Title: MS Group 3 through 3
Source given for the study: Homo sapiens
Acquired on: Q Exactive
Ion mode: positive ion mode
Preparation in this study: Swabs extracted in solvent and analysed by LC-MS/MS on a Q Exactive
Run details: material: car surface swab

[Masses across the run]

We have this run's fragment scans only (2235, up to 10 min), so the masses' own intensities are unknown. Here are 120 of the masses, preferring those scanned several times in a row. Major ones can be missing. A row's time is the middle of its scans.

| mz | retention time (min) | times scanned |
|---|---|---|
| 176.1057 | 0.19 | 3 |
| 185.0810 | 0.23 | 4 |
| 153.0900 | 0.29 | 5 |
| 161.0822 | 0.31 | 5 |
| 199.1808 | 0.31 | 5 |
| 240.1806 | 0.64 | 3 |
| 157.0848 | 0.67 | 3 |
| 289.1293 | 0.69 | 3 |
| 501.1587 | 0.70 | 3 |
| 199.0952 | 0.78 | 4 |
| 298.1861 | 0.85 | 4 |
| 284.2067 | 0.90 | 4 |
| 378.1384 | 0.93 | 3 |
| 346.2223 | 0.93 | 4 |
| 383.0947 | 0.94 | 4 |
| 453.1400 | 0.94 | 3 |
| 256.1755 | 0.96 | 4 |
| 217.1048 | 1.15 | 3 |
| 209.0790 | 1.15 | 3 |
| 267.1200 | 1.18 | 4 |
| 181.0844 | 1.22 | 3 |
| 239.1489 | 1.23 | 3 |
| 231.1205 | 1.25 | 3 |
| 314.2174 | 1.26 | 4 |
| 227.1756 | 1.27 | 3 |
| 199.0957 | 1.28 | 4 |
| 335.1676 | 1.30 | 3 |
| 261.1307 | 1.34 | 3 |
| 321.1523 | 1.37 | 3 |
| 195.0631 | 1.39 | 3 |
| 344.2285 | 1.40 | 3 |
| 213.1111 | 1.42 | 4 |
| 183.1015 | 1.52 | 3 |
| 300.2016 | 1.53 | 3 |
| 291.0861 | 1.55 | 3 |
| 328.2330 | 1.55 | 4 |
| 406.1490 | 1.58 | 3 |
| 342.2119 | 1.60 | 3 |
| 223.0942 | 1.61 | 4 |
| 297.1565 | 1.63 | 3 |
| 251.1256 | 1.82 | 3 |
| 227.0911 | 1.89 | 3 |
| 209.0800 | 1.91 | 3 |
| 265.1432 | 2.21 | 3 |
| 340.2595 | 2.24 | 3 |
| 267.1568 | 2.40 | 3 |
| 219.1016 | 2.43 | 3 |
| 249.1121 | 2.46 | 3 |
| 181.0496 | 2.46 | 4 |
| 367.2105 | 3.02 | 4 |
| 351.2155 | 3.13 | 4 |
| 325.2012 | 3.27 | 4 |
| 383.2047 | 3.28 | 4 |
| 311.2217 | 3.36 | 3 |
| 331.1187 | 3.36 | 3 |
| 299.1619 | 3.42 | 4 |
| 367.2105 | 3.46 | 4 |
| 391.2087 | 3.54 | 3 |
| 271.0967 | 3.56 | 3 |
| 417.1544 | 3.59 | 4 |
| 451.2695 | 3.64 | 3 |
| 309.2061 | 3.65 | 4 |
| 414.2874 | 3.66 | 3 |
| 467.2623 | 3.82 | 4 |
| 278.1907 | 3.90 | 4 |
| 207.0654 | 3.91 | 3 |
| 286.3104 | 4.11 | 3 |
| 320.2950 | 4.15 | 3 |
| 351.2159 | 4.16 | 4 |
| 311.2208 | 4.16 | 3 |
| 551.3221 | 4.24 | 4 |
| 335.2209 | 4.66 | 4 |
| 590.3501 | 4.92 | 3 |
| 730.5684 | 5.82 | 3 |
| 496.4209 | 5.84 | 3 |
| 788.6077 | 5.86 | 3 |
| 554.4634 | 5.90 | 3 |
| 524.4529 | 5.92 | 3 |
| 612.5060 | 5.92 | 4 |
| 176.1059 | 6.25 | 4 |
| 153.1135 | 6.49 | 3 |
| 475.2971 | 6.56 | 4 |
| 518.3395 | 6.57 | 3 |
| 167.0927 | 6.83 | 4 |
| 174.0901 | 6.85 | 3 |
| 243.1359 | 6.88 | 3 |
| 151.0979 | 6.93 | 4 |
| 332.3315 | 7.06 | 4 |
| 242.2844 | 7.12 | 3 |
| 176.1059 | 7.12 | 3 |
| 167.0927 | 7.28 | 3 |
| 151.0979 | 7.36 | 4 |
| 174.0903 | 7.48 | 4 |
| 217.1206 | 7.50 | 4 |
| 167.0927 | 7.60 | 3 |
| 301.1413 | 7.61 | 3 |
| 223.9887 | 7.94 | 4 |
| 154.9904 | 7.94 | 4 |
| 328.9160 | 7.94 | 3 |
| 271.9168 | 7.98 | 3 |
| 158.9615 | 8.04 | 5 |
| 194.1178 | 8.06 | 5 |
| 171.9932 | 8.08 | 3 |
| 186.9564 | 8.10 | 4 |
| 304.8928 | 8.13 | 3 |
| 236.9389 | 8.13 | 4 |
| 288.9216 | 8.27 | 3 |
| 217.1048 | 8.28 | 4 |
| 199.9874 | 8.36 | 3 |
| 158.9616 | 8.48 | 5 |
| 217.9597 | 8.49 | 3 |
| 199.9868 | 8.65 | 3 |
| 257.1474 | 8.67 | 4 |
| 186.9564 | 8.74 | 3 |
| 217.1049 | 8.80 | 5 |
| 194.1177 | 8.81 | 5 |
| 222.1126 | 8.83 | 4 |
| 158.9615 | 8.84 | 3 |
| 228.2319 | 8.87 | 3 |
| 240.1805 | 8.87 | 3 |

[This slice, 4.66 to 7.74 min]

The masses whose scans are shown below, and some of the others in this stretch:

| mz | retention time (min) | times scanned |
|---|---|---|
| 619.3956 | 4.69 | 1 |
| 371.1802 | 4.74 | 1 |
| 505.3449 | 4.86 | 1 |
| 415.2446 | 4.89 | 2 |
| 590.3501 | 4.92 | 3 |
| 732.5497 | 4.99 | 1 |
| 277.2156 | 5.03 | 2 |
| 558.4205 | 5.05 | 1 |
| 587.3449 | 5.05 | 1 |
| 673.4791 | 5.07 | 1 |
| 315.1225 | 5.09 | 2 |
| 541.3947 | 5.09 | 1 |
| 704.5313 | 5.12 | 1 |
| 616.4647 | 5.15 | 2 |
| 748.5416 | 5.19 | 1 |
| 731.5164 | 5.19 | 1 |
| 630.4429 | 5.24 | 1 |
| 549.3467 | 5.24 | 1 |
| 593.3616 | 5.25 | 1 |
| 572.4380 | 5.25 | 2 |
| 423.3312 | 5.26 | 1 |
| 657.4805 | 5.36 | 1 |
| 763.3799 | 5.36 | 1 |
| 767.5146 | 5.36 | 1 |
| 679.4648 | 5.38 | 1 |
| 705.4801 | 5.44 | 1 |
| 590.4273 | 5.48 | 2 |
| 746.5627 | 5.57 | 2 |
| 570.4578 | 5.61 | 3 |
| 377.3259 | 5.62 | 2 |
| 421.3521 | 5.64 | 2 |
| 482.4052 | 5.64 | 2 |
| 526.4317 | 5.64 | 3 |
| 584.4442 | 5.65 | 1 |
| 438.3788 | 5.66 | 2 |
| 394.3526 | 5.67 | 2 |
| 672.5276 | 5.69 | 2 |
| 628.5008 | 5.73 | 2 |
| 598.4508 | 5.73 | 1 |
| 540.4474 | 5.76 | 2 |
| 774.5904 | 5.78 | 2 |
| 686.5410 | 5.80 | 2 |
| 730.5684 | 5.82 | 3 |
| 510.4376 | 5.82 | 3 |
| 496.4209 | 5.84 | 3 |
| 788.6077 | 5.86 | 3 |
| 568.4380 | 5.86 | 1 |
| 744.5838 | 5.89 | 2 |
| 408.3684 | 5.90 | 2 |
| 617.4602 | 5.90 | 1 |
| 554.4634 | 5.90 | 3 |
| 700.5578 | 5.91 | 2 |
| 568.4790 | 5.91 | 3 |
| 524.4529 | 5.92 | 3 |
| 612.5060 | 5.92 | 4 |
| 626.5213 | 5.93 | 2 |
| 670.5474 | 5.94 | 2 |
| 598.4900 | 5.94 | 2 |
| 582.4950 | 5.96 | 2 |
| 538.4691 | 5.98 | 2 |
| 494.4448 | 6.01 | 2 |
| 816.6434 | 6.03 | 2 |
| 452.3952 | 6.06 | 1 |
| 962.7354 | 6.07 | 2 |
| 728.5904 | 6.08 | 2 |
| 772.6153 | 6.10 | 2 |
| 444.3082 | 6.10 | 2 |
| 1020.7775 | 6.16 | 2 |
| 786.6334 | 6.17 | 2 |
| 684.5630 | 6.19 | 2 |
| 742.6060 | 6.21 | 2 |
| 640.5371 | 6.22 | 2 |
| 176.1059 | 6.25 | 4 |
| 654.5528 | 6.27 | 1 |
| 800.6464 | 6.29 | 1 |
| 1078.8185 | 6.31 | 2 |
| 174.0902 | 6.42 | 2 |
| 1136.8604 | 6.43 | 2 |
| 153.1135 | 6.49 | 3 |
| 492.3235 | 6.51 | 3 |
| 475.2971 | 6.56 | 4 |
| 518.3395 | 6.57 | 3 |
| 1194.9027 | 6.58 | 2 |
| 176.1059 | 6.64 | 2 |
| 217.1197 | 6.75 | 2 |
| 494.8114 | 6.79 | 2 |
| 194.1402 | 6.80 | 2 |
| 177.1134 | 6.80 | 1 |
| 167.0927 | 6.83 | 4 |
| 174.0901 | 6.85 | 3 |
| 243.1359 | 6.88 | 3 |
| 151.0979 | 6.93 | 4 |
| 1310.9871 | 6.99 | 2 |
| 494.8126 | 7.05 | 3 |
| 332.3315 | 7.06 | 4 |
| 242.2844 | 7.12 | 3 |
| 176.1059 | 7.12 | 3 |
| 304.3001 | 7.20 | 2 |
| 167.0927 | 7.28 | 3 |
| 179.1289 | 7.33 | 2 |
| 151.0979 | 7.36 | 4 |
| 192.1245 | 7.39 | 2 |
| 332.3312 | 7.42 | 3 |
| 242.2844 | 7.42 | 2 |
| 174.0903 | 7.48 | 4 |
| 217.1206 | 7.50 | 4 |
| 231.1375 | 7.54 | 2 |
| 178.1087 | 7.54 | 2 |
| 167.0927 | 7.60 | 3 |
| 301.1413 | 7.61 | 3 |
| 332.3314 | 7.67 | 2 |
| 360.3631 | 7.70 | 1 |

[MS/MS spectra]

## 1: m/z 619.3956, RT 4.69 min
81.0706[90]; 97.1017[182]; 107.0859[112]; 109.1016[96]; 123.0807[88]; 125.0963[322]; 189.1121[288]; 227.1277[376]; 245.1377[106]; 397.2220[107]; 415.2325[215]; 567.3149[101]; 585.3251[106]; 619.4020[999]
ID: Low-mass fragments fit 125.0963 C8H13O+, 123.0807 C8H11O+, 109.1016 C8H13+, 107.0859 C8H11+, 97.1017 C7H13+, 81.0706 C6H9+. Tentative formulas, best first: C34H55N2O8+, score 0.26.

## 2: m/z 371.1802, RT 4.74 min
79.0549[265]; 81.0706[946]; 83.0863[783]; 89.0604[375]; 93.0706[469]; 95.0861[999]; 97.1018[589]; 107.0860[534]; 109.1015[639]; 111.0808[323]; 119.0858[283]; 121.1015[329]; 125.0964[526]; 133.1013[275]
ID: Ion formula probably C20H28NaO5+. Estimated probability 0.59.
Peaks:
m/z 125.0964 C8H13O+
m/z 121.1015 C9H13+
m/z 119.0858 C9H11+
m/z 111.0808 C7H11O+
m/z 109.1015 C8H13+
m/z 107.0860 C8H11+
m/z 97.1018 C7H13+
m/z 95.0861 C7H11+
m/z 93.0706 C7H9+
m/z 83.0863 C6H11+
m/z 81.0706 C6H9+
m/z 79.0549 C6H7+

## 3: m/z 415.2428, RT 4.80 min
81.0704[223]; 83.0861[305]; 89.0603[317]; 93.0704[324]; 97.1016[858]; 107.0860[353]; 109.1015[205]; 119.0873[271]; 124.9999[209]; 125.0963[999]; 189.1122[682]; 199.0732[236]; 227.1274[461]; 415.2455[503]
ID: Low-mass fragments fit 125.0963 C8H13O+, 109.1015 C8H13+, 107.0860 C8H11+, 97.1016 C7H13+, 93.0704 C7H9+, 89.0603 C4H9O2+, 83.0861 C6H11+, 81.0704 C6H9+. Commonly read as 89.0603 (polyethylene glycol unit), though other structures fit.

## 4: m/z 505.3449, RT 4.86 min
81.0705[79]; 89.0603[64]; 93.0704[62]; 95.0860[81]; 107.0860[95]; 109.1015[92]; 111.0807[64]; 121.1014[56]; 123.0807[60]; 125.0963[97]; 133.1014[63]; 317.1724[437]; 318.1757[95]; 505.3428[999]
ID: Low-mass fragments fit 125.0963 C8H13O+, 123.0807 C8H11O+, 121.1014 C9H13+, 111.0807 C7H11O+, 109.1015 C8H13+, 107.0860 C8H11+, 95.0860 C7H11+, 93.0704 C7H9+, 89.0603 C4H9O2+, 81.0705 C6H9+.

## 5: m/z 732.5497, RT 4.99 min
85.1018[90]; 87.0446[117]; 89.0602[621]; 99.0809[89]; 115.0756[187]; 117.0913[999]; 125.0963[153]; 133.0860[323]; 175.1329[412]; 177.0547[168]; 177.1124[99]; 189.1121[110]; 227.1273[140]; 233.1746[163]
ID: [M+NH4]+ of C36H74O13; best candidate, uncertain: PPG (12), CC(O)COC(C)COC(C)COC(C)COC(C)COC(C)COC(C)COC(C)COC(C)COC(C)COC(C)COC(C)CO. Estimated probability 0.68. Class: Organooxygen compounds.
Chance of each structure for C36H74O13 [M+NH4]+:
PPG (12), CC(O)COC(C)COC(C)COC(C)COC(C)COC(C)COC(C)COC(C)COC(C)COC(C)COC(C)COC(C)CO: 0.68
OCCCOCCCOCCCOCCCOCCCOCCCOCCCOCCCOCCCOCCCOCCCOCCCO: 0.05
none of these: 0.27
Peaks:
m/z 233.1746 C12H25O4+
m/z 227.1273 C12H19O4+
m/z 189.1121 C9H17O4+
m/z 177.1124 C8H17O4+
m/z 177.0547 C10H9O3+
m/z 175.1329 C9H19O3+
m/z 125.0963 C8H13O+
m/z 117.0913 C6H13O2+
m/z 115.0756 C6H11O2+
m/z 99.0809 C6H11O+
m/z 89.0602 C4H9O2+
m/z 87.0446 C4H7O2+
m/z 85.1018 C6H13+

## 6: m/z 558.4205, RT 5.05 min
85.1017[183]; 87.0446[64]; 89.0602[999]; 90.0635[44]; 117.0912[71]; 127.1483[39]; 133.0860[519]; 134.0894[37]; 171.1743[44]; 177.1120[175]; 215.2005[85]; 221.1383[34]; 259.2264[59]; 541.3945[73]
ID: [M+NH4]+ of C27H56O10; best candidate, uncertain: CCCCCCCCCOCCOCCOCCOCCOCCOCCOCCOCCOCCO. Estimated probability 0.70.
Chance of each structure for C27H56O10 [M+NH4]+:
CCCCCCCCCOCCOCCOCCOCCOCCOCCOCCOCCOCCO: 0.70
none of these: 0.30
Peaks:
m/z 541.3945 C27H57O10+ loss of NH3
m/z 259.2264 C15H31O3+
m/z 215.2005 C13H27O2+
m/z 177.1120 C8H17O4+
m/z 171.1743 C11H23O+
m/z 117.0912 C6H13O2+
m/z 89.0602 C4H9O2+
m/z 87.0446 C4H7O2+
m/z 85.1017 C6H13+

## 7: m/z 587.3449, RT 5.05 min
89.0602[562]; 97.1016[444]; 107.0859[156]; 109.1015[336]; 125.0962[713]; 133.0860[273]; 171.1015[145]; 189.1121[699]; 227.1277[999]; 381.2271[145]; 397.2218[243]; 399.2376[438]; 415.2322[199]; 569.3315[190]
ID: Ion formula probably C30H51O11+.
Peaks:
m/z 569.3315 C30H49O10+ loss of H2O
m/z 415.2322 C21H35O8+ loss of C9H16O3
m/z 399.2376 C21H35O7+ loss of C9H16O4
m/z 397.2218 C21H33O7+ loss of C9H18O4
m/z 381.2271 C21H33O6+
m/z 227.1277 C12H19O4+
m/z 189.1121 C9H17O4+
m/z 171.1015 C9H15O3+
m/z 125.0962 C8H13O+
m/z 109.1015 C8H13+
m/z 107.0859 C8H11+
m/z 97.1016 C7H13+
m/z 89.0602 C4H9O2+

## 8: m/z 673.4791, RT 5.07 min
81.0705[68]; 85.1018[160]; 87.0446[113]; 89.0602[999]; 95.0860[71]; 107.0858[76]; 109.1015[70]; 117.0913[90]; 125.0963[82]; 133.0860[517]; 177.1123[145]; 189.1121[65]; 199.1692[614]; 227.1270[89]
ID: Tentative formulas, best first: C37H70O8P+, score 0.58. The first would be C37H69O8P as [M+H]+. Under C37H70O8P+: peaks explained: 227.1270 C12H19O4+, 199.1692 C12H23O2+, 189.1121 C9H17O4+, 125.0963 C8H13O+, 117.0913 C6H13O2+, 109.1015 C8H13+, 107.0858 C8H11+, 95.0860 C7H11+, 87.0446 C4H7O2+, 85.1018 C6H13+, 81.0705 C6H9+.

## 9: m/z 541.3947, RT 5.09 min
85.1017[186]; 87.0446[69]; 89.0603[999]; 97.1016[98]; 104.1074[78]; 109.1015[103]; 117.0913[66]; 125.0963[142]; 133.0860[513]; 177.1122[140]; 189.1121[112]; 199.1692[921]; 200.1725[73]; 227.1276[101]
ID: Elutes with scan 6, and together they fit one molecule, C27H56O10, as [M+NH4]+ there and [M+H]+ here. That would make the ion C27H57O10+.
Peaks:
m/z 227.1276 C12H19O4+
m/z 199.1692 C12H23O2+
m/z 189.1121 C9H17O4+
m/z 177.1122 C8H17O4+
m/z 125.0963 C8H13O+
m/z 117.0913 C6H13O2+
m/z 109.1015 C8H13+
m/z 97.1016 C7H13+
m/z 89.0603 C4H9O2+
m/z 87.0446 C4H7O2+
m/z 85.1017 C6H13+

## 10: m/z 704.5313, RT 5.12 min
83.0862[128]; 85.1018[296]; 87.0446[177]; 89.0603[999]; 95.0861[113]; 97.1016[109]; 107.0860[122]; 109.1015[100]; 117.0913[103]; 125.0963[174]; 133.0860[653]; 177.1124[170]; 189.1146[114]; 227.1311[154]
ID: Tentative formulas, best first: C38H74NO10+, score 0.75. Under C38H74NO10+: fragment formulas: 125.0963 C8H13O+, 117.0913 C6H13O2+, 109.1015 C8H13+, 107.0860 C8H11+, 97.1016 C7H13+, 95.0861 C7H11+, 87.0446 C4H7O2+, 85.1018 C6H13+, 83.0862 C6H11+.

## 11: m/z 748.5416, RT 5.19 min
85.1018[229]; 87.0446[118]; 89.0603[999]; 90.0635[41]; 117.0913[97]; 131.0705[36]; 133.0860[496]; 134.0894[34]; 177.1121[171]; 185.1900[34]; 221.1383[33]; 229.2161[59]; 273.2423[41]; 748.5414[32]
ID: [M+NH4]+ of C36H74O14; a weak lead is CCCCCCCCCCOCCOCCOCCOCCOCCOCCOCCOCCOCCOCCOCCOCCOCCO or something close to it. Estimated probability 0.58.
Peaks:
m/z 748.5414 precursor
m/z 273.2423 C16H33O3+
m/z 229.2161 C14H29O2+
m/z 177.1121 C8H17O4+
m/z 117.0913 C6H13O2+
m/z 89.0603 C4H9O2+
m/z 87.0446 C4H7O2+
m/z 85.1018 C6H13+

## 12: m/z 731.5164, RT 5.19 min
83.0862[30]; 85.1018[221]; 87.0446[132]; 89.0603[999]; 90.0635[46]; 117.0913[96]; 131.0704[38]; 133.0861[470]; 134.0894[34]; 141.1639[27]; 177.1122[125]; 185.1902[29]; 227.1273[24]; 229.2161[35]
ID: Elutes with scan 11, and together they fit one molecule, C36H74O14, as [M+NH4]+ there and [M+H]+ here. The ion is then C36H75O14+.
Peaks:
m/z 177.1122 C8H17O4+
m/z 117.0913 C6H13O2+
m/z 89.0603 C4H9O2+
m/z 87.0446 C4H7O2+
m/z 85.1018 C6H13+

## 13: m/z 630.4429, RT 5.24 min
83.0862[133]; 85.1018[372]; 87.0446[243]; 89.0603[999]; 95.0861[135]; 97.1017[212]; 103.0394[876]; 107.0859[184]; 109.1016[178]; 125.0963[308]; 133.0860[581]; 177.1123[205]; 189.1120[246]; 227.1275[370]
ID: Low-mass fragments fit 125.0963 C8H13O+, 109.1016 C8H13+, 107.0859 C8H11+, 103.0394 C4H7O3+, 97.1017 C7H13+, 95.0861 C7H11+, 89.0603 C4H9O2+, 87.0446 C4H7O2+, 85.1018 C6H13+, 83.0862 C6H11+. Commonly read as 89.0603 (polyethylene glycol unit), though other structures fit.

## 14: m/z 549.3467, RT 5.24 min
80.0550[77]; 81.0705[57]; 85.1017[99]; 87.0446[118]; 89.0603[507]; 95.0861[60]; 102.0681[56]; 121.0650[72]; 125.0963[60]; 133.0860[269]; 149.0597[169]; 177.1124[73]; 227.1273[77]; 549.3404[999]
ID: Low-mass fragments fit 125.0963 C8H13O+, 121.0650 C8H9O+, 95.0861 C7H11+, 89.0603 C4H9O2+, 87.0446 C4H7O2+, 85.1017 C6H13+, 81.0705 C6H9+. Commonly read as 89.0603 (polyethylene glycol unit), though other structures fit.

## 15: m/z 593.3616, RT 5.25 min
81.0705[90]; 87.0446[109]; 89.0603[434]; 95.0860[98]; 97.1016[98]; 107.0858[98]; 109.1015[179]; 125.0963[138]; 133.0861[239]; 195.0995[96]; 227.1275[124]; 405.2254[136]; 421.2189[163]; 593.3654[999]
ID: Low-mass fragments fit 125.0963 C8H13O+, 109.1015 C8H13+, 107.0858 C8H11+, 97.1016 C7H13+, 95.0860 C7H11+, 89.0603 C4H9O2+, 87.0446 C4H7O2+, 81.0705 C6H9+. Commonly read as 89.0603 (polyethylene glycol unit), though other structures fit.

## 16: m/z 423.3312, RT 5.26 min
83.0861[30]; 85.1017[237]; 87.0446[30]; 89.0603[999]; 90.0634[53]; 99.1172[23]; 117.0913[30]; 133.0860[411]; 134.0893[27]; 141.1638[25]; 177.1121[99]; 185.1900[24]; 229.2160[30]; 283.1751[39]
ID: [M+H]+ of C22H46O7; a weak lead is CCCCCCCCCCOCCOCCOCCOCCOCCOCCO or something close to it. Estimated probability 0.63.
Peaks:
m/z 177.1121 C8H17O4+
m/z 89.0603 C4H9O2+
m/z 85.1017 C6H13+

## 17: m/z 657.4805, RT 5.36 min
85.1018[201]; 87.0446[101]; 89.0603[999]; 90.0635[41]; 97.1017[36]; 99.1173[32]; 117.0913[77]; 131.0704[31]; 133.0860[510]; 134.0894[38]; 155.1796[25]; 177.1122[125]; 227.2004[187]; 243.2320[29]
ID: [M+H]+ of C33H68O12; a weak lead is CCCCCCCCCCCOCCOCCOCCOCCOCCOCCOCCOCCOCCOCCOCCO or something close to it. Estimated probability 0.52.
Peaks:
m/z 227.2004 C14H27O2+
m/z 177.1122 C8H17O4+
m/z 117.0913 C6H13O2+
m/z 89.0603 C4H9O2+
m/z 87.0446 C4H7O2+
m/z 85.1018 C6H13+

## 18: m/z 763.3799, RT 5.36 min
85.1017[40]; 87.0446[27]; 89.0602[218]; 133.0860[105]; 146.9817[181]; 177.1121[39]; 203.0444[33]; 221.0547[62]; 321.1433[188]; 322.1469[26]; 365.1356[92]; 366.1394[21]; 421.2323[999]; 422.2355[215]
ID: Low-mass fragments fit 89.0602 C4H9O2+. Commonly read as 89.0602 (polyethylene glycol unit), though other structures fit.

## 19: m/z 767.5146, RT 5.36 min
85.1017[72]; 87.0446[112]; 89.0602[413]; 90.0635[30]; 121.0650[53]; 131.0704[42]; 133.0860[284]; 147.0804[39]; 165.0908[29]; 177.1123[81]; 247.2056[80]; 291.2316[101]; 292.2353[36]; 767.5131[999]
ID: Low-mass fragments fit 131.0704 C6H11O3+, 121.0650 C8H9O+, 89.0602 C4H9O2+, 87.0446 C4H7O2+, 85.1017 C6H13+. Commonly read as 89.0602 (polyethylene glycol unit), though other structures fit.

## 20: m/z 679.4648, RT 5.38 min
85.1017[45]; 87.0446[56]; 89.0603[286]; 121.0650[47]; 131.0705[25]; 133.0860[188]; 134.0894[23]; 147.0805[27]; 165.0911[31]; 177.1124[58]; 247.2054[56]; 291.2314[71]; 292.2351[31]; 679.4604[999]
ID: Elutes with scan 17, and together they fit one molecule, C33H68O12, as [M+H]+ there and [M+Na]+ here. From this scan alone: Low-mass fragments fit 131.0705 C6H11O3+, 121.0650 C8H9O+, 89.0603 C4H9O2+, 87.0446 C4H7O2+, 85.1017 C6H13+. Commonly read as 89.0603 (polyethylene glycol unit), though other structures fit. Tentative formulas, best first: C36H63N4O8+, score 0.21.

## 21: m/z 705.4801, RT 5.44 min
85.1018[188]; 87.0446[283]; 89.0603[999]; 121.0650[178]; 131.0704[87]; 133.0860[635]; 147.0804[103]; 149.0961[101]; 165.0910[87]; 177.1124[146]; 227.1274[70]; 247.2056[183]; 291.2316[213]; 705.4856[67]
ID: [M+H]+ of C37H68O12; a weak lead is CCCCCCCCCc1ccc(OCCOCCOCCOCCOCCOCCOCCOCCOCCOCCOCCO)cc1 or something close to it. Estimated probability 0.52. Class: Phenol ethers.
Chance of each structure for C37H68O12 [M+H]+:
CCCCCCCCCc1ccc(OCCOCCOCCOCCOCCOCCOCCOCCOCCOCCOCCO)cc1: 0.30
none of these: 0.70
Peaks:
m/z 705.4856 precursor
m/z 291.2316 C19H31O2+
m/z 247.2056 C17H27O+
m/z 227.1274 C12H19O4+
m/z 177.1124 C8H17O4+
m/z 165.0910 C10H13O2+
m/z 149.0961 C10H13O+
m/z 147.0804 C10H11O+
m/z 131.0704 C6H11O3+
m/z 121.0650 C8H9O+
m/z 89.0603 C4H9O2+
m/z 87.0446 C4H7O2+
m/z 85.1018 C6H13+

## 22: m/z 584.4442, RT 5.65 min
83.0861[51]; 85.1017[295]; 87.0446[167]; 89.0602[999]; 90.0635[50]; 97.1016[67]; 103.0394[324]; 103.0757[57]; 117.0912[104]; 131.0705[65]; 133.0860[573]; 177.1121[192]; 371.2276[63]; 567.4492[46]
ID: Low-mass fragments fit 131.0705 C6H11O3+, 117.0912 C6H13O2+, 103.0757 C5H11O2+, 103.0394 C4H7O3+, 97.1016 C7H13+, 89.0602 C4H9O2+, 87.0446 C4H7O2+, 85.1017 C6H13+, 83.0861 C6H11+. Commonly read as 89.0602 (polyethylene glycol unit), though other structures fit.

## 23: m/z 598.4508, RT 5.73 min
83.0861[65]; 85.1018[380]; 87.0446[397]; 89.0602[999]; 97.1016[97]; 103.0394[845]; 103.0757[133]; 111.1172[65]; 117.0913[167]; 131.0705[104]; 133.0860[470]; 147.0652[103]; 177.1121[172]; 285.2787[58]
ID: [M+NH4]+ of C30H60O10; a weak lead is CCCCCCCCCCCCCCOCCOCCOCCOCCOCCOCCOCCOCC(=O)O or something close to it. Estimated probability 0.62.
Peaks:
m/z 285.2787 C18H37O2+
m/z 177.1121 C8H17O4+
m/z 147.0652 C6H11O4+
m/z 131.0705 C6H11O3+
m/z 117.0913 C6H13O2+
m/z 111.1172 C8H15+
m/z 103.0757 C5H11O2+
m/z 103.0394 C4H7O3+
m/z 97.1016 C7H13+
m/z 89.0602 C4H9O2+
m/z 87.0446 C4H7O2+
m/z 85.1018 C6H13+
m/z 83.0861 C6H11+

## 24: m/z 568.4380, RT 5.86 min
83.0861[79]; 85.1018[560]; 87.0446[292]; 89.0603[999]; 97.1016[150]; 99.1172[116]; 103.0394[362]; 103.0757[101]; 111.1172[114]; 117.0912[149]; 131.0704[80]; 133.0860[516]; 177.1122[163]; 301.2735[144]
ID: Low-mass fragments fit 131.0704 C6H11O3+, 117.0912 C6H13O2+, 111.1172 C8H15+, 103.0757 C5H11O2+, 103.0394 C4H7O3+, 99.1172 C7H15+, 97.1016 C7H13+, 89.0603 C4H9O2+, 87.0446 C4H7O2+, 85.1018 C6H13+, 83.0861 C6H11+. Commonly read as 89.0603 (polyethylene glycol unit), though other structures fit.

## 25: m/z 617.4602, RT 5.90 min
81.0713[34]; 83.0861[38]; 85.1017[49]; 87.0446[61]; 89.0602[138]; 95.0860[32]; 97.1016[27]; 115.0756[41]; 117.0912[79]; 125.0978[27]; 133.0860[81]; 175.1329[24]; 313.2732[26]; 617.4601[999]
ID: Likely formula C32H66O9 ([M+Na]+, ion C32H66NaO9+). Another ion of the same compound would help confirm this. Estimated probability 0.88.
Peaks:
m/z 617.4601 precursor
m/z 313.2732 C19H37O3+
m/z 175.1329 C9H19O3+
m/z 117.0912 C6H13O2+
m/z 115.0756 C6H11O2+
m/z 97.1016 C7H13+
m/z 95.0860 C7H11+
m/z 87.0446 C4H7O2+
m/z 85.1017 C6H13+
m/z 83.0861 C6H11+

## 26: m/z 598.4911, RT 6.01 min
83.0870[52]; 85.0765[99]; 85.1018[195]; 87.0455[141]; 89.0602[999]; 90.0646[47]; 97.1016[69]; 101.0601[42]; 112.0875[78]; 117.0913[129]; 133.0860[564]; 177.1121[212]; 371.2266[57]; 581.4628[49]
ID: [M+NH4]+ of C31H64O9; a weak lead is CCCCCCCCCCCCCCCOCCOCCOCCOCCOCCOCCOCCOCCO or something close to it. Estimated probability 0.66.
Peaks:
m/z 581.4628 C31H65O9+ loss of NH3
m/z 371.2266 C16H35O9+
m/z 117.0913 C6H13O2+
m/z 101.0601 C5H9O2+
m/z 97.1016 C7H13+
m/z 85.1018 C6H13+

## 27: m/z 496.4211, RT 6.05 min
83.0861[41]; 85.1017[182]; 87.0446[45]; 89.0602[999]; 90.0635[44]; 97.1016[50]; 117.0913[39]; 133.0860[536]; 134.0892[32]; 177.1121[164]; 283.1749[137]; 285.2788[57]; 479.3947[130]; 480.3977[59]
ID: [M+NH4]+ of C26H54O7; a weak lead is 3,6,9,12,15,18-Hexaoxadotriacontan-1-ol, CCCCCCCCCCCCCCOCCOCCOCCOCCOCCOCCO or something close to it. Estimated probability 0.59.
Peaks:
m/z 479.3947 C26H55O7+ loss of NH3
m/z 283.1749 C12H27O7+
m/z 97.1016 C7H13+
m/z 87.0446 C4H7O2+
m/z 85.1017 C6H13+
m/z 83.0861 C6H11+

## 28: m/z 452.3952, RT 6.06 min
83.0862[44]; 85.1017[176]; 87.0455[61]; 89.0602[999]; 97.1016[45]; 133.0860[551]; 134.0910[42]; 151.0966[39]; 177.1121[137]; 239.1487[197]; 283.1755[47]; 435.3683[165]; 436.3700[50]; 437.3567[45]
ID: [M+NH4]+ of C24H50O6; a weak lead is CCCCCCCCCCCCCCOCCOCCOCCOCCOCCO or something close to it. Estimated probability 0.54. Class: Organooxygen compounds.
Peaks:
m/z 435.3683 C24H51O6+ loss of NH3
m/z 239.1487 C10H23O6+
m/z 97.1016 C7H13+
m/z 85.1017 C6H13+
m/z 83.0862 C6H11+

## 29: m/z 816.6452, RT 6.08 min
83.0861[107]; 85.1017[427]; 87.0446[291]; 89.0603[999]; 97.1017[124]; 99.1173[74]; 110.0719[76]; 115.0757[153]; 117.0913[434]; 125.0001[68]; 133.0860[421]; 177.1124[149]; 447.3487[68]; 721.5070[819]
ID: Likely formula C42H86O13 ([M+NH4]+, ion C42H90NO13+). Estimated probability 0.71.
Chance of each structure for C42H86O13 [M+NH4]+:
CCCCCCCCCCCCOCC(C)OCC(C)OCC(C)OCC(C)OCC(C)OCC(C)OCCOCCOCCOCCOCCOCCO: 0.09
CCCCCCCCCCCCCCCCCCOCCOCCOCCOCCOCCOCCOCCOCCOCCOCCOCCOCCO: 0.03
none of these: 0.88
Peaks:
m/z 447.3487 C28H47O4+
m/z 177.1124 C8H17O4+
m/z 117.0913 C6H13O2+
m/z 115.0757 C6H11O2+
m/z 99.1173 C7H15+
m/z 97.1017 C7H13+
m/z 89.0603 C4H9O2+
m/z 87.0446 C4H7O2+
m/z 85.1017 C6H13+
m/z 83.0861 C6H11+

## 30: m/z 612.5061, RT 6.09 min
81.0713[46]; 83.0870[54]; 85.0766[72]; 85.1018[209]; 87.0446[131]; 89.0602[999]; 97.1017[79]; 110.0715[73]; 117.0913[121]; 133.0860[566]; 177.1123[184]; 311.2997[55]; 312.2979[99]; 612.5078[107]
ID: Appears at about the same time as scan 25, and the two masses fit one molecule, C32H66O9, as [M+Na]+ there and [M+NH4]+ here. The ion is then C32H70NO9+.
Chance of each structure for C32H66O9 [M+NH4]+:
CCCCCCCCCCCCCCCCOCCOCCOCCOCCOCCOCCOCCOCCO: 0.43
none of these: 0.57
Peaks:
m/z 612.5078 precursor
m/z 117.0913 C6H13O2+
m/z 97.1017 C7H13+
m/z 87.0446 C4H7O2+
m/z 85.1018 C6H13+

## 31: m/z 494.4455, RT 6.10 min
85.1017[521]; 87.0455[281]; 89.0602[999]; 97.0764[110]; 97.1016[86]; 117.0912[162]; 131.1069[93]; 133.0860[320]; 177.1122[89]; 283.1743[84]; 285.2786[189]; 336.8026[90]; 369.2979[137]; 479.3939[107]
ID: Low-mass fragments fit 131.1069 C7H15O2+, 117.0912 C6H13O2+, 97.1016 C7H13+, 97.0764 C5H9N2+, 89.0602 C4H9O2+, 85.1017 C6H13+. Commonly read as 89.0602 (polyethylene glycol unit), though other structures fit.

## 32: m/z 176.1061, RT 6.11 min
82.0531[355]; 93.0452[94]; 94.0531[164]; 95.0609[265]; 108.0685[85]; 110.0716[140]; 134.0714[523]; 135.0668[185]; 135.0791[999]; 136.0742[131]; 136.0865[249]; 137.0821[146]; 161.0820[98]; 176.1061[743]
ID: Ion formula probably C11H14NO+. This spectrum alone may not be enough to confirm it.

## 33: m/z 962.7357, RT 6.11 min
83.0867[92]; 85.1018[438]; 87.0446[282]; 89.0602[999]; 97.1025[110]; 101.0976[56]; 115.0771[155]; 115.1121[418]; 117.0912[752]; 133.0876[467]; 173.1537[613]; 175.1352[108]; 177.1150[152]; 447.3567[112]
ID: Ion formula probably C49H104NO16+. Estimated probability 0.56.
Peaks:
m/z 177.1150 C11H15NO+•
m/z 175.1352 C12H17N+•
m/z 173.1537 C10H21O2+
m/z 117.0912 C6H13O2+
m/z 115.1121 C7H15O+
m/z 89.0602 C4H9O2+
m/z 87.0446 C4H7O2+
m/z 85.1018 C6H13+

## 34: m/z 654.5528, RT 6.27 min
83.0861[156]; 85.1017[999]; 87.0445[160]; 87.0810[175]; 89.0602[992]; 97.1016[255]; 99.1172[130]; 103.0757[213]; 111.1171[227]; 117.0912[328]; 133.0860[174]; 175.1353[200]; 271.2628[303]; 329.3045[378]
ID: Ion formula C35H76NO9+; adduct and structure open. Estimated probability 0.93.
Peaks:
m/z 329.3045 C20H41O3+
m/z 271.2628 C17H35O2+
m/z 175.1353 C12H17N+•
m/z 117.0912 C6H13O2+
m/z 111.1171 C8H15+
m/z 103.0757 C5H11O2+
m/z 99.1172 C7H15+
m/z 97.1016 C7H13+
m/z 87.0810 C5H11O+
m/z 87.0445 C4H7O2+
m/z 85.1017 C6H13+
m/z 83.0861 C6H11+

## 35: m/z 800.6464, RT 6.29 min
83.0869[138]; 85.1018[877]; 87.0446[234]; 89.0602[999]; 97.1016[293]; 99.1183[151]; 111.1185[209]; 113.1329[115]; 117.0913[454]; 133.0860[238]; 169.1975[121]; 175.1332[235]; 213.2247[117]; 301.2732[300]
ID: Likely formula C42H86O12 ([M+NH4]+, ion C42H90NO12+). Estimated probability 0.91.
Chance of each structure for C42H86O12 [M+NH4]+:
CCCCCCCCCCCCCCOCC(C)OCC(C)OCC(C)OCC(C)OCC(C)OCC(C)OCCOCCOCCOCCOCCO: 0.25
none of these: 0.75
Peaks:
m/z 301.2732 C18H37O3+
m/z 175.1332 C9H19O3+
m/z 117.0913 C6H13O2+
m/z 113.1329 C8H17+
m/z 97.1016 C7H13+
m/z 87.0446 C4H7O2+
m/z 85.1018 C6H13+

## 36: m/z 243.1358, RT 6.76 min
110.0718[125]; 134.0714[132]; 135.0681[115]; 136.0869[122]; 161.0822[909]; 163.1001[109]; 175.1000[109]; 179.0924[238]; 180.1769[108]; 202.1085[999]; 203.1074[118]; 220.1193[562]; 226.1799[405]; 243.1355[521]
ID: Ion formula C12H15N6+; adduct and structure open. Another ion of the same compound would help confirm this. Estimated probability 0.97.
Peaks:
m/z 243.1355 precursor
m/z 202.1085 C10H12N5+ loss of C2H3N
m/z 161.0822 C8H9N4+ loss of C4H6N2
m/z 136.0869 C7H10N3+ loss of C5H5N3
m/z 134.0714 C7H8N3+ loss of C5H7N3
m/z 110.0718 C5H8N3+ loss of C7H7N3

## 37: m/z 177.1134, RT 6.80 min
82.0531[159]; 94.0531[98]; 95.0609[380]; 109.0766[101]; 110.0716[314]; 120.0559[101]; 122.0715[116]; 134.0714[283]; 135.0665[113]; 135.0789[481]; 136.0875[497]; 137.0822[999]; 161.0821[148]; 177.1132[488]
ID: Ion formula C9H13N4+; adduct and structure open. Estimated probability 0.99.
Peaks:
m/z 177.1132 precursor
m/z 161.0821 C8H9N4+ loss of CH4
m/z 137.0822 C6H9N4+ loss of C3H4
m/z 136.0875 C7H10N3+ loss of C2H3N
m/z 135.0789 C7H9N3+•
m/z 135.0665 C6H7N4+ loss of C3H6
m/z 134.0714 C7H8N3+ loss of C2H5N
m/z 122.0715 C6H8N3+ loss of C3H5N
m/z 120.0559 C6H6N3+ loss of C3H7N
m/z 110.0716 C5H8N3+ loss of C4H5N
m/z 109.0766 C6H9N2+ loss of C3H4N2
m/z 95.0609 C5H7N2+ loss of C4H6N2

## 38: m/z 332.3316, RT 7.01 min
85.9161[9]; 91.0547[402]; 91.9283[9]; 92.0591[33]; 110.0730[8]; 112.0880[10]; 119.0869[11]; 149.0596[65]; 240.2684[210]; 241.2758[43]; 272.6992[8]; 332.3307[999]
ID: Ion formula C23H42N+; adduct and structure open. Estimated probability 1.00. Class: Benzene and substituted derivatives.
Peaks:
m/z 332.3307 precursor
m/z 240.2684 C16H34N+ loss of C7H8
m/z 91.0547 C7H7+

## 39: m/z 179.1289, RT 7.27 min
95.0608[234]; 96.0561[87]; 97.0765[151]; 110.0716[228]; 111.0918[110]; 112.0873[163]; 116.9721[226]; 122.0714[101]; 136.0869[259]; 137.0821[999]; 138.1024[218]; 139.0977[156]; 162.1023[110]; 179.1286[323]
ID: Ion formula C9H15N4+; adduct and structure open. Estimated probability 1.00.
Peaks:
m/z 179.1286 precursor
m/z 162.1023 C9H12N3+ loss of NH3
m/z 139.0977 C6H11N4+ loss of C3H4
m/z 138.1024 C7H12N3+ loss of C2H3N
m/z 137.0821 C6H9N4+ loss of C3H6
m/z 136.0869 C7H10N3+ loss of C2H5N
m/z 122.0714 C6H8N3+ loss of C3H7N
m/z 112.0873 C5H10N3+ loss of C4H5N
m/z 111.0918 C6H11N2+ loss of C3H4N2
m/z 110.0716 C5H8N3+ loss of C4H7N
m/z 97.0765 C5H9N2+ loss of C4H6N2
m/z 96.0561 C4H6N3+ loss of C5H9N
m/z 95.0608 C5H7N2+ loss of C4H8N2

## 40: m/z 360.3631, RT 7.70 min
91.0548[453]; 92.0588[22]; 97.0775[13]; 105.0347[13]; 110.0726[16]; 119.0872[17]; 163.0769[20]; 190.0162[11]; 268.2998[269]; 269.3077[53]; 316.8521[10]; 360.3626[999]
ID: [M]+ of C25H46N: Cetalkonium, CCCCCCCCCCCCCCCC[N+](C)(C)Cc1ccccc1, or an isomer much like it. Estimated probability 0.95.
Peaks:
m/z 360.3626 precursor
m/z 268.2998 C18H38N+ loss of C7H8
m/z 91.0548 C7H7+

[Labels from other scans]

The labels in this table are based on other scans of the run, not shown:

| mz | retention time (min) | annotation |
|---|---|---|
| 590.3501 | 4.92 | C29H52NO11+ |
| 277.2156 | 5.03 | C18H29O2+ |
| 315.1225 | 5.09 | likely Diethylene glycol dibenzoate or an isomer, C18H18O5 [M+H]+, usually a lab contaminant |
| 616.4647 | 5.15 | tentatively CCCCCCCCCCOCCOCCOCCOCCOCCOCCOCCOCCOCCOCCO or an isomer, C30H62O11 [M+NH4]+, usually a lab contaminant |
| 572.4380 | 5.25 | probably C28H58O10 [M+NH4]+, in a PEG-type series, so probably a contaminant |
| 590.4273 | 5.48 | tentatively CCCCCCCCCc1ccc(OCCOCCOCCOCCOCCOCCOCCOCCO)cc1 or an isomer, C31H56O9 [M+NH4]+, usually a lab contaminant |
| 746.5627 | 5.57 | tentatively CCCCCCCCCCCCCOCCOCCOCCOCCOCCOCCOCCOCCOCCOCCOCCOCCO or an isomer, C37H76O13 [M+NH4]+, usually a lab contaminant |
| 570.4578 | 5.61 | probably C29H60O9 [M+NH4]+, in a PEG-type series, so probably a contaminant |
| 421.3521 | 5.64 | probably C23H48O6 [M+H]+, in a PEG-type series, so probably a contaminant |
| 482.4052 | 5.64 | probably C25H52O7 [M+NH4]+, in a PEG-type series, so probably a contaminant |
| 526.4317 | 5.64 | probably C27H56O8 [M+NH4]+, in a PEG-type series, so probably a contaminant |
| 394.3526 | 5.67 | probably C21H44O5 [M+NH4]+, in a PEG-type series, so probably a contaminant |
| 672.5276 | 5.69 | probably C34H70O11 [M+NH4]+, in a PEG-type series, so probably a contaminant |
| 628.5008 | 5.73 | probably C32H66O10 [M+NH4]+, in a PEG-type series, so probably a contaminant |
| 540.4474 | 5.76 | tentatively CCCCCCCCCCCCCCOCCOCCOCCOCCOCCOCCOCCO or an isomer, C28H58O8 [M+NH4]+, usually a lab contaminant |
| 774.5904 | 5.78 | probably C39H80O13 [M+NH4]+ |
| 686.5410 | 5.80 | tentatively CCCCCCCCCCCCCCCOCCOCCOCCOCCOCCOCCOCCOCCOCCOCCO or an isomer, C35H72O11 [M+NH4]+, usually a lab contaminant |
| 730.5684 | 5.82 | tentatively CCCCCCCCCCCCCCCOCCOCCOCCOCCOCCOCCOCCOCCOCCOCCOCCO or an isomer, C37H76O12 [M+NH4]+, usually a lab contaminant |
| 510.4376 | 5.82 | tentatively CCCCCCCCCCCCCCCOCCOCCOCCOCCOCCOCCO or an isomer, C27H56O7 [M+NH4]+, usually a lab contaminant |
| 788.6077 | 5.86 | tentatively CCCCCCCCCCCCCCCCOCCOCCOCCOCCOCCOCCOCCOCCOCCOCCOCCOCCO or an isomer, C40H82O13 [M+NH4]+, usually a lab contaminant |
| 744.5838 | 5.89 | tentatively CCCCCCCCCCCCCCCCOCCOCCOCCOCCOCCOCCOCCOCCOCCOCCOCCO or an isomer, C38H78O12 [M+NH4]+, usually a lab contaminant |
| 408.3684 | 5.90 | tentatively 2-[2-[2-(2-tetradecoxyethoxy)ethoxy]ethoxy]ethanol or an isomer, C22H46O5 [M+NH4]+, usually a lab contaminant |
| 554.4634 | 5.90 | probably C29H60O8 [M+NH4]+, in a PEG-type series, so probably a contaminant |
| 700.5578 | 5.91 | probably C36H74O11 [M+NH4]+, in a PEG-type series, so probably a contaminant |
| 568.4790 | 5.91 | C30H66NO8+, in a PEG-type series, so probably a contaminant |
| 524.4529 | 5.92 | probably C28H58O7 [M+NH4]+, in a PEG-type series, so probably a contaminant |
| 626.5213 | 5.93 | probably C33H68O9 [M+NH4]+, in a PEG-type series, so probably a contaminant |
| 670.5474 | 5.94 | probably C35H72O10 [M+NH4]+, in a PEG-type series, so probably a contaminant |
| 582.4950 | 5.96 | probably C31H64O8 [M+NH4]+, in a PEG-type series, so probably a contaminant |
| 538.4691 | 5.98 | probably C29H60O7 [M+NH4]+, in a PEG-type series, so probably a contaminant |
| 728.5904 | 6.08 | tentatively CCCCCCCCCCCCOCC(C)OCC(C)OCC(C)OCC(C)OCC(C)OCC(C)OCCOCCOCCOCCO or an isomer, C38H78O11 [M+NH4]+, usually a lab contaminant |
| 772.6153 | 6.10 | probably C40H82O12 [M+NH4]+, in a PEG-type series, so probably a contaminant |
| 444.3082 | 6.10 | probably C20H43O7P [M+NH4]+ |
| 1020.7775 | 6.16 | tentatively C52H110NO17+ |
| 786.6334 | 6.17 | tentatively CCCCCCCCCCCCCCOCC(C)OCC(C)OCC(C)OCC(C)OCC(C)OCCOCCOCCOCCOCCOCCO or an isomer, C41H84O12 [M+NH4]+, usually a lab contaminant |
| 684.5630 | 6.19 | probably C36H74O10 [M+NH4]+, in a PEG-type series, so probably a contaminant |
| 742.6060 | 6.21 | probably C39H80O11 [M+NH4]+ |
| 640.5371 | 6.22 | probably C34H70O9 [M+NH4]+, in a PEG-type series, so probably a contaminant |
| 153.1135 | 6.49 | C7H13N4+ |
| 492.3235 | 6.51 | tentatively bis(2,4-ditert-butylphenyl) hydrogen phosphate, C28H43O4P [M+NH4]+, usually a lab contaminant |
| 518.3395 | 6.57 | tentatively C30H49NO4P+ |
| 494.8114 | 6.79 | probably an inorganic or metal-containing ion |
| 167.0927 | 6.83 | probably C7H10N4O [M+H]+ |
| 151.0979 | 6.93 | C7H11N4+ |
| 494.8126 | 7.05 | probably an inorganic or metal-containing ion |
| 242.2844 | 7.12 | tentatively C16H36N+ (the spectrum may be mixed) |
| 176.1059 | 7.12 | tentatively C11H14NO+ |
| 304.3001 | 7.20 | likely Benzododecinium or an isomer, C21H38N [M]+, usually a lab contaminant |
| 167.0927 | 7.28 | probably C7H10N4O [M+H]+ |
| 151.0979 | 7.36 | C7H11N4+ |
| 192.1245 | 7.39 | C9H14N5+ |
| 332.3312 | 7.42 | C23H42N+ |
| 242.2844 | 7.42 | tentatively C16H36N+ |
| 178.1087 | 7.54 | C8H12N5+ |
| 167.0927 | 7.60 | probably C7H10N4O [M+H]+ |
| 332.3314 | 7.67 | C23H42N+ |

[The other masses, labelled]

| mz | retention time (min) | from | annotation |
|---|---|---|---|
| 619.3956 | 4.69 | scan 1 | unknown |
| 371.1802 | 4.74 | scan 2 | tentatively C20H28NaO5+ |
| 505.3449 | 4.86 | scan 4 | unknown |
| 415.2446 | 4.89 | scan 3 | unknown |
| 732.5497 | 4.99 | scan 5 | tentatively PPG (12), C36H74O13 [M+NH4]+, usually a lab contaminant |
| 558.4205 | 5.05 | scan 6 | tentatively CCCCCCCCCOCCOCCOCCOCCOCCOCCOCCOCCOCCO, C27H56O10 [M+NH4]+, usually a lab contaminant |
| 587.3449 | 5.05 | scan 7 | tentatively C30H51O11+ |
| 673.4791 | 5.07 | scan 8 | unknown |
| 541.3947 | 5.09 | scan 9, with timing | probably [M+H]+ of the molecule that gives 558.4205 (tentatively CCCCCCCCCOCCOCCOCCOCCOCCOCCOCCOCCOCCO), usually a lab contaminant |
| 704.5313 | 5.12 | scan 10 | unknown |
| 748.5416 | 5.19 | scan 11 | tentatively CCCCCCCCCCOCCOCCOCCOCCOCCOCCOCCOCCOCCOCCOCCOCCOCCO or an isomer, C36H74O14 [M+NH4]+, usually a lab contaminant |
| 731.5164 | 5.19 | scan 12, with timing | probably [M+H]+ of the molecule that gives 748.5416 (C36H74O14), usually a lab contaminant |
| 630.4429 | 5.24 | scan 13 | unknown |
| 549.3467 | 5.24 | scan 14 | unknown |
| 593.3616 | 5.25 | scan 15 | unknown |
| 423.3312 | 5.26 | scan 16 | tentatively CCCCCCCCCCOCCOCCOCCOCCOCCOCCO or an isomer, C22H46O7 [M+H]+, usually a lab contaminant |
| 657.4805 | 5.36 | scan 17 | tentatively CCCCCCCCCCCOCCOCCOCCOCCOCCOCCOCCOCCOCCOCCOCCO or an isomer, C33H68O12 [M+H]+, usually a lab contaminant |
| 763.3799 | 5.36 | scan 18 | unknown |
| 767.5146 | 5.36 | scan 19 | unknown |
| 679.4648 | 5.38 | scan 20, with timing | probably [M+Na]+ of the molecule that gives 657.4805 (C33H68O12), usually a lab contaminant |
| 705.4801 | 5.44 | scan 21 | tentatively CCCCCCCCCc1ccc(OCCOCCOCCOCCOCCOCCOCCOCCOCCOCCOCCO)cc1 or an isomer, C37H68O12 [M+H]+, usually a lab contaminant |
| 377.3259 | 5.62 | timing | probably [M+H]+ of the molecule that gives 394.3526 (C21H44O5), in a PEG-type series, so probably a contaminant |
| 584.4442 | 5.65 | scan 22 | unknown |
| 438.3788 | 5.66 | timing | probably [M+NH4]+ of the molecule that gives 421.3521 (C23H48O6), in a PEG-type series, so probably a contaminant |
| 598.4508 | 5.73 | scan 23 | tentatively CCCCCCCCCCCCCCOCCOCCOCCOCCOCCOCCOCCOCC(=O)O or an isomer, C30H60O10 [M+NH4]+, usually a lab contaminant |
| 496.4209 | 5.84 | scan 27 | tentatively 3,6,9,12,15,18-Hexaoxadotriacontan-1-ol or an isomer, C26H54O7 [M+NH4]+, usually a lab contaminant |
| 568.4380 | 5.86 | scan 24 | unknown |
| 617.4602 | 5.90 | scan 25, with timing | probably [M+Na]+ of the molecule that gives 612.5060 (C32H66O9), in a PEG-type series, so probably a contaminant |
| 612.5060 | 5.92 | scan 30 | probably C32H66O9 [M+NH4]+, in a PEG-type series, so probably a contaminant |
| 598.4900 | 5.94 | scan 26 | tentatively CCCCCCCCCCCCCCCOCCOCCOCCOCCOCCOCCOCCOCCO or an isomer, C31H64O9 [M+NH4]+, usually a lab contaminant |
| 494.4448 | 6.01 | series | probably an ethoxylated polymer, one of a series with steps of C2H4O |
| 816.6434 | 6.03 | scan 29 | probably C42H86O13 [M+NH4]+, in a PEG-type series, so probably a contaminant |
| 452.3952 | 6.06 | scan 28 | tentatively CCCCCCCCCCCCCCOCCOCCOCCOCCOCCO or an isomer, C24H50O6 [M+NH4]+, usually a lab contaminant |
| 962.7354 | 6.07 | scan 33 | tentatively C49H104NO16+ |
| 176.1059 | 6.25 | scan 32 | tentatively C11H14NO+ |
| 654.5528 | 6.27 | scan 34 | C35H76NO9+ |
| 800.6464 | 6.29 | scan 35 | probably C42H86O12 [M+NH4]+ |
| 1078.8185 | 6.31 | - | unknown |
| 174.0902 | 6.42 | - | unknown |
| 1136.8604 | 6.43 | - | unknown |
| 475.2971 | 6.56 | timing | probably [M+H]+ of the molecule that gives 492.3235 (C28H43O4P), usually a lab contaminant |
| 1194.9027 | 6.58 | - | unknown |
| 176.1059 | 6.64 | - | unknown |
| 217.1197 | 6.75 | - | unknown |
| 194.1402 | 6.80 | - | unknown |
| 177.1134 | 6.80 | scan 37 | C9H13N4+ |
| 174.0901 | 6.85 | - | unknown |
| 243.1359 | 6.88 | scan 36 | probably C12H15N6+ |
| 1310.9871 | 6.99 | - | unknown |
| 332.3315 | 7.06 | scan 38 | C23H42N+ |
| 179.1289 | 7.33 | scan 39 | C9H15N4+ |
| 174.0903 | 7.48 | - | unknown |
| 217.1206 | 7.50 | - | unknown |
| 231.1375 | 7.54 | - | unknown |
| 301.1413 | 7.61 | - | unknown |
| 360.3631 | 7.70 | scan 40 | Cetalkonium or an isomer, C25H46N [M]+, usually a lab contaminant |

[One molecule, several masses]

- At 5.05 min, 2 masses probably come from one molecule, tentatively CCCCCCCCCOCCOCCOCCOCCOCCOCCOCCOCCOCCO (C27H56O10), usually a lab contaminant: 558.4205 [M+NH4]+ and 541.3947 [M+H]+.
- At 5.19 min, 2 masses probably come from one molecule, tentatively CCCCCCCCCCOCCOCCOCCOCCOCCOCCOCCOCCOCCOCCOCCOCCOCCO or an isomer (C36H74O14), usually a lab contaminant: 748.5416 [M+NH4]+ and 731.5164 [M+H]+.
- At 5.36 min, 2 masses probably come from one molecule, tentatively CCCCCCCCCCCOCCOCCOCCOCCOCCOCCOCCOCCOCCOCCOCCO or an isomer (C33H68O12), usually a lab contaminant: 657.4805 [M+H]+ and 679.4648 [M+Na]+.
- At 5.64 min, 2 masses probably come from one molecule, C23H48O6, in a PEG-type series, so probably a contaminant: 421.3521 [M+H]+ and 438.3788 [M+NH4]+.
- At 5.67 min, 2 masses probably come from one molecule, C21H44O5, in a PEG-type series, so probably a contaminant: 394.3526 [M+NH4]+ and 377.3259 [M+H]+.
- At 5.92 min, 2 masses probably come from one molecule, C32H66O9, in a PEG-type series, so probably a contaminant: 612.5060 [M+NH4]+ and 617.4602 [M+Na]+.
- At 6.51 min, 2 masses probably come from one molecule, tentatively bis(2,4-ditert-butylphenyl) hydrogen phosphate (C28H43O4P), usually a lab contaminant: 492.3235 [M+NH4]+ and 475.2971 [M+H]+.